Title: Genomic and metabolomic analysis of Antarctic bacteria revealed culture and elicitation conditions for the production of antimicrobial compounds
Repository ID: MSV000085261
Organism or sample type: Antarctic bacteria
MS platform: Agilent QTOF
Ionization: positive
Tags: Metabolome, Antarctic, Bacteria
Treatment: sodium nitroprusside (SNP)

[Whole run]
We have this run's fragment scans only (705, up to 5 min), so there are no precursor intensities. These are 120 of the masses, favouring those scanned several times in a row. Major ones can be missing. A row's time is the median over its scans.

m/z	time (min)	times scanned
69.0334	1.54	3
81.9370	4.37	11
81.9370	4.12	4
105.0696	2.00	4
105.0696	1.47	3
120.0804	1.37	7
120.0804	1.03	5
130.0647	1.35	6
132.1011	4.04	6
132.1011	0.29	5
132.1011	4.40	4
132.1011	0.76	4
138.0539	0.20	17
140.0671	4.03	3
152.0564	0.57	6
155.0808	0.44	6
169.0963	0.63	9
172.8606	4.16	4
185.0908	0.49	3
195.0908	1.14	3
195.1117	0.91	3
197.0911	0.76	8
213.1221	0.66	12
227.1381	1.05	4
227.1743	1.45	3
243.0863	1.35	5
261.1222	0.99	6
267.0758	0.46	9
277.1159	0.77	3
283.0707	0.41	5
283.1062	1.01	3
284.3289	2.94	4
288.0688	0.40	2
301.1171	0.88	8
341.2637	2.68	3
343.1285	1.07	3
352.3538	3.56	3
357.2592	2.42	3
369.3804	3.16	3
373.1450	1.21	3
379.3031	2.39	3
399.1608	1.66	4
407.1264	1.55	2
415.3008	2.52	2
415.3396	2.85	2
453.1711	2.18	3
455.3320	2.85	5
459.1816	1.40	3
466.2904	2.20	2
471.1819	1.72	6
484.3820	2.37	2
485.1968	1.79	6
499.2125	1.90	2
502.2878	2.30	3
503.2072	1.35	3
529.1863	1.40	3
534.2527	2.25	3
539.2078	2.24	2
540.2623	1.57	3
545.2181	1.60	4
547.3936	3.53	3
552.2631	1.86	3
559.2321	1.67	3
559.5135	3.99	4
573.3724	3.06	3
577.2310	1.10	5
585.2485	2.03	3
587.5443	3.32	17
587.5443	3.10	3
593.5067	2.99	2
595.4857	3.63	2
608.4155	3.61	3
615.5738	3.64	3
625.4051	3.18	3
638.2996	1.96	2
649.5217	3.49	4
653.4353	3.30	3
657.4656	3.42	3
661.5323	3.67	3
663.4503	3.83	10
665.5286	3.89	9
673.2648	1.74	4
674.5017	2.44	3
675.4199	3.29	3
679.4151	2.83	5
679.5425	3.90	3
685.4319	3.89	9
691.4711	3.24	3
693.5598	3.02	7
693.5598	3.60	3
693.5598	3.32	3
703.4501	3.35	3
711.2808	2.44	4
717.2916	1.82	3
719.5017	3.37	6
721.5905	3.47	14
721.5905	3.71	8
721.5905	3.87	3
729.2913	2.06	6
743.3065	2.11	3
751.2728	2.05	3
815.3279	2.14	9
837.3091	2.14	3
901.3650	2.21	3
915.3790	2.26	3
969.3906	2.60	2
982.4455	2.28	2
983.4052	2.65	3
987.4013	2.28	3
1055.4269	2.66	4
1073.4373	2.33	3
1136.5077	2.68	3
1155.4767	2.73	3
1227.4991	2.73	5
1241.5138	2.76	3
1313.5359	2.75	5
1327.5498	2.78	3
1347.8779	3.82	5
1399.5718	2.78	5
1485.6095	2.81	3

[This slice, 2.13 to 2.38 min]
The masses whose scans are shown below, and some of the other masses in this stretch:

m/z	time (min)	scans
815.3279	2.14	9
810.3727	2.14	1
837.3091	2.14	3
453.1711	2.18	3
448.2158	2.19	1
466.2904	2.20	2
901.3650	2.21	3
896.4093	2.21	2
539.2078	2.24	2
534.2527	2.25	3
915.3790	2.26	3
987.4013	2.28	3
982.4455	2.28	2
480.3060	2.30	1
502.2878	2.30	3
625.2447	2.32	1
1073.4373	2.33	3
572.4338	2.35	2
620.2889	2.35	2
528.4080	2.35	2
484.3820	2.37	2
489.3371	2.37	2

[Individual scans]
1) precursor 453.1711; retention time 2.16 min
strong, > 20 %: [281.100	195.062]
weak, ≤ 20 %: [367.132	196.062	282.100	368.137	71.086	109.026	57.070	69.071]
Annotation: [M+Na]+ of C20H30O10; best candidate, uncertain: CC1CC(=O)OC(C)CC(=O)OC(C)CC(=O)OC(C)CC(=O)OC(C)CC(=O)O1. Estimated probability 0.50. Likely class: Carboxylic acids and derivatives.
Peak formulas, by exact mass:
m/z 57.070 C4H9+
m/z 69.071 C5H9+
m/z 71.086 C5H11+
m/z 109.026 C4H6NaO2+
m/z 195.062 C8H12NaO4+
m/z 367.132 C16H24NaO8+ (loss of C4H6O2)
Chance of each structure for C20H30O10 [M+Na]+:
CC1CC(=O)OC(C)CC(=O)OC(C)CC(=O)OC(C)CC(=O)OC(C)CC(=O)O1 0.50
CCC1OC(=O)C(CC)OC(=O)C(CC)OC(=O)C(CC)OC(=O)C(CC)OC1=O 0.04
none of these 0.46

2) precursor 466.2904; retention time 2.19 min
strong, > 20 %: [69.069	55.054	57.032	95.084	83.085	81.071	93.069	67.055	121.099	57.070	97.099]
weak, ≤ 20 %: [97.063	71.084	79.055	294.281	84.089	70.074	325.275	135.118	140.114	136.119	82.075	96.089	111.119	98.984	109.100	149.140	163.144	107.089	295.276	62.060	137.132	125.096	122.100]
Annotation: Probably LPE 17:1, C22H44NO7P, as [M+H]+. Estimated probability 0.88.
Peak formulas, by exact mass:
m/z 55.054 C4H7+
m/z 57.032 C3H5O+
m/z 57.070 C4H9+
m/z 62.060 C2H8NO+
m/z 67.055 C5H7+
m/z 69.069 C5H9+
m/z 71.084 C5H11+
m/z 79.055 C6H7+
m/z 81.071 C6H9+
m/z 83.085 C6H11+
m/z 93.069 C7H9+
m/z 95.084 C7H11+
m/z 98.984 H4O4P+
m/z 109.100 C8H13+
m/z 125.096 C8H13O+
m/z 137.132 C10H17+
m/z 294.281 C19H36NO+
m/z 325.275 C20H37O3+

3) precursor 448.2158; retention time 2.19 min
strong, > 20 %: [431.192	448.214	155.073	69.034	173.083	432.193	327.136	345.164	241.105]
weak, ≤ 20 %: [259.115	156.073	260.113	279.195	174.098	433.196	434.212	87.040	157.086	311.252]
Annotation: Comes out with scan 1, and the two masses fit one molecule, C20H30O10, as [M+Na]+ there and [M+NH4]+ here. So this ion is probably C20H34NO10+.
Peak formulas, by exact mass:
m/z 69.034 C4H5O+
m/z 157.086 C8H13O3+
m/z 241.105 C12H17O5+
m/z 259.115 C12H19O6+
m/z 260.113 C11H18NO6+
m/z 279.195 C17H27O3+
m/z 431.192 C20H31O10+ (loss of NH3)
m/z 448.214 C20H34NO10+ precursor

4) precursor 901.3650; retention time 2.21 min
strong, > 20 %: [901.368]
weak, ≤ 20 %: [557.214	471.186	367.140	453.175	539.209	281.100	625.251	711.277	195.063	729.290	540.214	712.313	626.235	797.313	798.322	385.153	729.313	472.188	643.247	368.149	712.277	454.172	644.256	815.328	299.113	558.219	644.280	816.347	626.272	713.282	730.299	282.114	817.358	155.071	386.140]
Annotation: Likely CC(O)CC(=O)OC(C)CC(=O)OC(C)CC(=O)OC(C)CC(=O)OC(C)CC(=O)OC(C)CC(=O)OC(C)CC(=O)OC(C)CC(=O)OC(C)CC(=O)OC(C)CC(=O)O (C40H62O21, [M+Na]+). Estimated probability 0.73. Likely class: Carboxylic acids and derivatives.
Peak formulas, by exact mass:
m/z 155.071 C8H11O3+
m/z 299.113 C14H19O7+
m/z 367.140 C18H23O8+
m/z 557.214 C24H38NaO13+
m/z 643.247 C26H43O18+
m/z 901.368 C40H62NaO21+ precursor
Chance of each structure for C40H62O21 [M+Na]+:
CC(O)CC(=O)OC(C)CC(=O)OC(C)CC(=O)OC(C)CC(=O)OC(C)CC(=O)OC(C)CC(=O)OC(C)CC(=O)OC(C)CC(=O)OC(C)CC(=O)OC(C)CC(=O)O 0.73
none of these 0.27

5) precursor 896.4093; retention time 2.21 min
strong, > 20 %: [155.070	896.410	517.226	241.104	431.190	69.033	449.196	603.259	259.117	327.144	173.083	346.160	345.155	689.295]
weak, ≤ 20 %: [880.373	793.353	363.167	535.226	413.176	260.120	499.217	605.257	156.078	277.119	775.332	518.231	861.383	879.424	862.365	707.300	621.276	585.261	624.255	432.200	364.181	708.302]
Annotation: Appears at about the same time as scan 4, and the two masses fit one molecule, C40H62O21, as [M+Na]+ there and [M+NH4]+ here. So this ion is probably C40H66NO21+.
Peak formulas, by exact mass:
m/z 69.033 C4H5O+
m/z 155.070 C8H11O3+
m/z 259.117 C12H19O6+
m/z 277.119 C19H17O2+
m/z 327.144 C16H23O7+
m/z 345.155 C16H25O8+
m/z 431.190 C20H31O10+
m/z 432.200 C23H30NO7+
m/z 499.217 C24H35O11+
m/z 517.226 C24H37O12+
m/z 535.226 C20H39O16+
m/z 585.261 C21H45O18+
m/z 603.259 C28H43O14+
m/z 621.276 C28H45O15+
m/z 689.295 C32H49O16+
m/z 707.300 C28H51O20+
m/z 708.302 C31H50NO17+
m/z 775.332 C36H55O18+
m/z 862.365 C39H60NO20+
m/z 880.373 C39H62NO21+ (loss of CH4)
m/z 896.410 C40H66NO21+ precursor

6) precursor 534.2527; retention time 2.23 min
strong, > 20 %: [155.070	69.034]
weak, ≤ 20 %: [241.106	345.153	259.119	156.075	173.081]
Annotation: [M+NH4]+ of C24H36O12; best candidate, uncertain: CC1CC(=O)OC(C)CC(=O)OC(C)CC(=O)OC(C)CC(=O)OC(C)CC(=O)OC(C)CC(=O)O1. Estimated probability 0.53.
Peak formulas, by exact mass:
m/z 69.034 C4H5O+
m/z 155.070 C8H11O3+
m/z 173.081 C8H13O4+
m/z 241.106 C12H17O5+
m/z 345.153 C16H25O8+
Chance of each structure for C24H36O12 [M+NH4]+:
CC1CC(=O)OC(C)CC(=O)OC(C)CC(=O)OC(C)CC(=O)OC(C)CC(=O)OC(C)CC(=O)O1 0.53
none of these 0.47

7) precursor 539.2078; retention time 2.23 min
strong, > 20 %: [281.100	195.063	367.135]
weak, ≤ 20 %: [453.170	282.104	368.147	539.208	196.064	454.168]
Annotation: Appears at about the same time as scan 6, and together they fit one molecule, C24H36O12, as [M+NH4]+ there and [M+Na]+ here. So this ion is probably C24H36NaO12+.

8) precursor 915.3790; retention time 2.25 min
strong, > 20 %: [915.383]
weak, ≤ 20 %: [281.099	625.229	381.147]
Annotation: Ion C41H64NaO21+, likely [M+Na]+ of C41H64O21; structure open. A better scan would help confirm this. Estimated probability 0.82.

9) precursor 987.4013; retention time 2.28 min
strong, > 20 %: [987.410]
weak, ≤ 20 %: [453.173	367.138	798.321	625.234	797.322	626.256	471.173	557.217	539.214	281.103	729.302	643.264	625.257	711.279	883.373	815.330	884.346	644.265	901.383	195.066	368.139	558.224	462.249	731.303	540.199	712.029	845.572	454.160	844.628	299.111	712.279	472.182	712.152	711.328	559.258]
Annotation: Ion C44H68NaO23+, likely [M+Na]+ of C44H68O23; structure open. Estimated probability 0.89. Likely class: Carboxylic acids and derivatives. A better scan would help confirm this.
Peak formulas, by exact mass:
m/z 195.066 C10H11O4+
m/z 281.103 C14H17O6+
m/z 987.410 C44H68NaO23+ precursor
Chance of each structure for C44H68O23 [M+Na]+:
CC(O)CC(=O)OC(C)CC(=O)OC(C)CC(=O)OC(C)CC(=O)OC(C)CC(=O)OC(C)CC(=O)OC(C)CC(=O)OC(C)CC(=O)OC(C)CC(=O)OC(C)CC(=O)OC(C)CC(=O)O (in silico) 0.16
none of these 0.84

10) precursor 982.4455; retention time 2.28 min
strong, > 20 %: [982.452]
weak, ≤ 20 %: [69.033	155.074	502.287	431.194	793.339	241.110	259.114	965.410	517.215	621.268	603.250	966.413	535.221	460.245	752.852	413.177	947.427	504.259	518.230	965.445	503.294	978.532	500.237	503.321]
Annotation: Comes out with scan 9, and together they fit one molecule, C44H68O23, as [M+Na]+ there and [M+NH4]+ here. That would make the ion C44H72NO23+.
Peak formulas, by exact mass:
m/z 69.033 C4H5O+
m/z 460.245 C29H34NO4+
m/z 502.287 C21H44NO12+
m/z 503.321 C26H47O9+
m/z 518.230 C34H32NO4+
m/z 603.250 C24H43O17+
m/z 621.268 C28H45O15+
m/z 793.339 C36H57O19+
m/z 966.413 C43H68NO23+ (loss of CH4)
m/z 982.452 C44H72NO23+ precursor

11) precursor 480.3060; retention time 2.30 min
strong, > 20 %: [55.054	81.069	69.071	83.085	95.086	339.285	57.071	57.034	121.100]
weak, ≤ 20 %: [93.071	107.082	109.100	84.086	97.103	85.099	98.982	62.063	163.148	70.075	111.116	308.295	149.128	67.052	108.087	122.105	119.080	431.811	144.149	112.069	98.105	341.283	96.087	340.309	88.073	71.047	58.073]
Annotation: Fragments are those of a lysophosphatidylethanolamine. Mass fits LPE 18:1, C23H46NO7P, as [M+H]+.
Peak formulas, by exact mass:
m/z 55.054 C4H7+
m/z 57.034 C3H5O+
m/z 57.071 C4H9+
m/z 69.071 C5H9+
m/z 71.047 C4H7O+
m/z 81.069 C6H9+
m/z 83.085 C6H11+
m/z 85.099 C6H13+
m/z 93.071 C7H9+
m/z 95.086 C7H11+
m/z 109.100 C8H13+
m/z 111.116 C8H15+
m/z 121.100 C9H13+
m/z 163.148 C12H19+
m/z 308.295 C20H38NO+
m/z 339.285 C21H39O3+

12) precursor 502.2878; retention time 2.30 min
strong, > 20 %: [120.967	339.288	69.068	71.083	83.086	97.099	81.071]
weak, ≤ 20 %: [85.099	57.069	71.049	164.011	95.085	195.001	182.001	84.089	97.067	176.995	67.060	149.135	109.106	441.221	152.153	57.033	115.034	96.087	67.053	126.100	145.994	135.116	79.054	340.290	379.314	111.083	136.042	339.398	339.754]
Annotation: Elutes with scan 11, and together they fit one molecule, C23H46NO7P, as [M+H]+ there and [M+Na]+ here. That would make the ion C23H46NNaO7P+.
Peak formulas, by exact mass:
m/z 57.033 C3H5O+
m/z 57.069 C4H9+
m/z 69.068 C5H9+
m/z 71.049 C4H7O+
m/z 79.054 C6H7+
m/z 83.086 C6H11+
m/z 95.085 C7H11+
m/z 120.967 C2H2O4P+
m/z 135.116 C10H15+
m/z 182.001 C7H5NO3P+
m/z 195.001 C3H9NaO6P+
m/z 379.314 C22H44NaO3+

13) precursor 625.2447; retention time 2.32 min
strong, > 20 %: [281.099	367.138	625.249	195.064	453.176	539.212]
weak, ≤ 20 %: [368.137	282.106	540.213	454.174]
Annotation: [M+Na]+ of C28H42O14; best candidate, uncertain: CC1CC(=O)OC(C)CC(=O)OC(C)CC(=O)OC(C)CC(=O)OC(C)CC(=O)OC(C)CC(=O)OC(C)CC(=O)O1. Estimated probability 0.59. Likely class: Carboxylic acids and derivatives.
Peak formulas, by exact mass:
m/z 453.176 C22H29O10+
m/z 625.249 C28H42NaO14+ precursor
Chance of each structure for C28H42O14 [M+Na]+:
CC1CC(=O)OC(C)CC(=O)OC(C)CC(=O)OC(C)CC(=O)OC(C)CC(=O)OC(C)CC(=O)OC(C)CC(=O)O1 0.59
CCC1OC(=O)C(CC)OC(=O)C(CC)OC(=O)C(CC)OC(=O)C(CC)OC(=O)C(CC)OC(=O)C(CC)OC1=O 0.06
none of these 0.35

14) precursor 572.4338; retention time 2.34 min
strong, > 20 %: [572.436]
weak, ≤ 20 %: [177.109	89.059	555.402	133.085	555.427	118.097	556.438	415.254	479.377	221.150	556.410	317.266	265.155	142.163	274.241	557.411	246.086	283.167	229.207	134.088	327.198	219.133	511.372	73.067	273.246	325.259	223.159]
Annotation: Composition C28H62NO10+; not identified further. A better scan would help confirm this.

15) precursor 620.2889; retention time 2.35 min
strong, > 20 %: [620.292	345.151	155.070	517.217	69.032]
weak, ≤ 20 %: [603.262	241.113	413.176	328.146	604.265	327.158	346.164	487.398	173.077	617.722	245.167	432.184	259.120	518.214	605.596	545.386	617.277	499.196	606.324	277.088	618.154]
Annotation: Appears at about the same time as scan 13, and the two masses fit one molecule, C28H42O14, as [M+Na]+ there and [M+NH4]+ here. That would make the ion C28H46NO14+.
Peak formulas, by exact mass:
m/z 69.032 C4H5O+
m/z 155.070 C8H11O3+
m/z 327.158 C20H23O4+
m/z 345.151 C16H25O8+
m/z 413.176 C20H29O9+
m/z 432.184 C19H30NO10+
m/z 499.196 C20H35O14+
m/z 603.262 C28H43O14+ (loss of NH3)
m/z 620.292 C28H46NO14+ precursor

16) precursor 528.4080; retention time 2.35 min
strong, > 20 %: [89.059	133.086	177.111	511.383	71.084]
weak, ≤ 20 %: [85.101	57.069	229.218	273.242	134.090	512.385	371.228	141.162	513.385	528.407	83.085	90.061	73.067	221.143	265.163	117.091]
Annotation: [M+NH4]+ of C26H54O9; a weak lead is CCCCCCCCCCOCCOCCOCCOCCOCCOCCOCCOCCO or something close to it. Estimated probability 0.69. Likely class: Organooxygen compounds.
Peak formulas, by exact mass:
m/z 57.069 C4H9+
m/z 71.084 C5H11+
m/z 83.085 C6H11+
m/z 85.101 C6H13+
m/z 89.059 C4H9O2+
m/z 117.091 C6H13O2+
m/z 133.086 C6H13O3+
m/z 141.162 C10H21+
m/z 177.111 C8H17O4+
m/z 229.218 C14H29O2+
m/z 265.163 C12H25O6+
m/z 273.242 C16H33O3+
m/z 371.228 C16H35O9+
m/z 511.383 C26H55O9+ (loss of NH3)
m/z 528.407 C26H58NO9+ precursor

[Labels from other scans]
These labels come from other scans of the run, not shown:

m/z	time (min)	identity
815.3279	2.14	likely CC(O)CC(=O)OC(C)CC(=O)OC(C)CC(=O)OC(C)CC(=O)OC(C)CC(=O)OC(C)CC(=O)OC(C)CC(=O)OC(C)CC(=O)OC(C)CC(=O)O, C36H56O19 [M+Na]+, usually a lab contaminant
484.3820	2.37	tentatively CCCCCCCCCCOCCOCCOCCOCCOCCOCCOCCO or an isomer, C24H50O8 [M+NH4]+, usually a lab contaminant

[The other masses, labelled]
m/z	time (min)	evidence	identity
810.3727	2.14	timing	probably [M+NH4]+ of the molecule that gives 815.3279 (C36H56O19), usually a lab contaminant
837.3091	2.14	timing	probably [M+2Na-H]+ of the molecule that gives 815.3279 (C36H56O19), usually a lab contaminant
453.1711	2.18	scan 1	tentatively CC1CC(=O)OC(C)CC(=O)OC(C)CC(=O)OC(C)CC(=O)OC(C)CC(=O)O1, C20H30O10 [M+Na]+, usually a lab contaminant
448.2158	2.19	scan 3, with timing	probably [M+NH4]+ of the molecule that gives 453.1711 (C20H30O10), usually a lab contaminant
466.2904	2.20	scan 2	likely LPE 17:1, C22H44NO7P [M+H]+
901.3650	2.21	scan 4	likely CC(O)CC(=O)OC(C)CC(=O)OC(C)CC(=O)OC(C)CC(=O)OC(C)CC(=O)OC(C)CC(=O)OC(C)CC(=O)OC(C)CC(=O)OC(C)CC(=O)OC(C)CC(=O)O, C40H62O21 [M+Na]+
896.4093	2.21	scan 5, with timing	probably [M+NH4]+ of the molecule that gives 901.3650 (C40H62O21)
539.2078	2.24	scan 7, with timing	probably [M+Na]+ of the molecule that gives 534.2527 (C24H36O12), usually a lab contaminant
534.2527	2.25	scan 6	tentatively CC1CC(=O)OC(C)CC(=O)OC(C)CC(=O)OC(C)CC(=O)OC(C)CC(=O)OC(C)CC(=O)O1, C24H36O12 [M+NH4]+, usually a lab contaminant
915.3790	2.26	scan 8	probably C41H64O21 [M+Na]+
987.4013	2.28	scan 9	probably C44H68O23 [M+Na]+
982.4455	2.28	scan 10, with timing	probably [M+NH4]+ of the molecule that gives 987.4013 (C44H68O23)
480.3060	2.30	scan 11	LPE 18:1, C23H46NO7P [M+H]+
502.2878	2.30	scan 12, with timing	probably [M+Na]+ of the molecule that gives 480.3060 (LPE 18:1)
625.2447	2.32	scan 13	tentatively CC1CC(=O)OC(C)CC(=O)OC(C)CC(=O)OC(C)CC(=O)OC(C)CC(=O)OC(C)CC(=O)OC(C)CC(=O)O1, C28H42O14 [M+Na]+, usually a lab contaminant
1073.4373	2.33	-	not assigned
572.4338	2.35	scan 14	probably C28H62NO10+
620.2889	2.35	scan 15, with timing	probably [M+NH4]+ of the molecule that gives 625.2447 (C28H42O14), usually a lab contaminant
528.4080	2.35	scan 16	tentatively CCCCCCCCCCOCCOCCOCCOCCOCCOCCOCCOCCO or an isomer, C26H54O9 [M+NH4]+, usually a lab contaminant
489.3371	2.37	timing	probably [M+Na]+ of the molecule that gives 484.3820 (tentatively CCCCCCCCCCOCCOCCOCCOCCOCCOCCOCCO or an isomer), usually a lab contaminant

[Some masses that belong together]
- At 2.14 min, 3 masses probably come from one molecule, likely CC(O)CC(=O)OC(C)CC(=O)OC(C)CC(=O)OC(C)CC(=O)OC(C)CC(=O)OC(C)CC(=O)OC(C)CC(=O)OC(C)CC(=O)OC(C)CC(=O)O (C36H56O19), usually a lab contaminant: 815.3279 [M+Na]+, 810.3727 [M+NH4]+ and 837.3091 [M+2Na-H]+.
- At 2.18 min, 2 masses probably come from one molecule, tentatively CC1CC(=O)OC(C)CC(=O)OC(C)CC(=O)OC(C)CC(=O)OC(C)CC(=O)O1 (C20H30O10), usually a lab contaminant: 453.1711 [M+Na]+ and 448.2158 [M+NH4]+.
- At 2.21 min, 2 masses probably come from one molecule, likely CC(O)CC(=O)OC(C)CC(=O)OC(C)CC(=O)OC(C)CC(=O)OC(C)CC(=O)OC(C)CC(=O)OC(C)CC(=O)OC(C)CC(=O)OC(C)CC(=O)OC(C)CC(=O)O (C40H62O21): 901.3650 [M+Na]+ and 896.4093 [M+NH4]+.
- At 2.25 min, 2 masses probably come from one molecule, tentatively CC1CC(=O)OC(C)CC(=O)OC(C)CC(=O)OC(C)CC(=O)OC(C)CC(=O)OC(C)CC(=O)O1 (C24H36O12), usually a lab contaminant: 534.2527 [M+NH4]+ and 539.2078 [M+Na]+.
- At 2.28 min, 2 masses probably come from one molecule, C44H68O23: 987.4013 [M+Na]+ and 982.4455 [M+NH4]+.
- At 2.30 min, 2 masses probably come from one molecule, LPE 18:1 (C23H46NO7P): 480.3060 [M+H]+ and 502.2878 [M+Na]+.
- At 2.32 min, 2 masses probably come from one molecule, tentatively CC1CC(=O)OC(C)CC(=O)OC(C)CC(=O)OC(C)CC(=O)OC(C)CC(=O)OC(C)CC(=O)OC(C)CC(=O)O1 (C28H42O14), usually a lab contaminant: 625.2447 [M+Na]+ and 620.2889 [M+NH4]+.
- At 2.37 min, 2 masses probably come from one molecule, tentatively CCCCCCCCCCOCCOCCOCCOCCOCCOCCOCCO or an isomer (C24H50O8), usually a lab contaminant: 484.3820 [M+NH4]+ and 489.3371 [M+Na]+.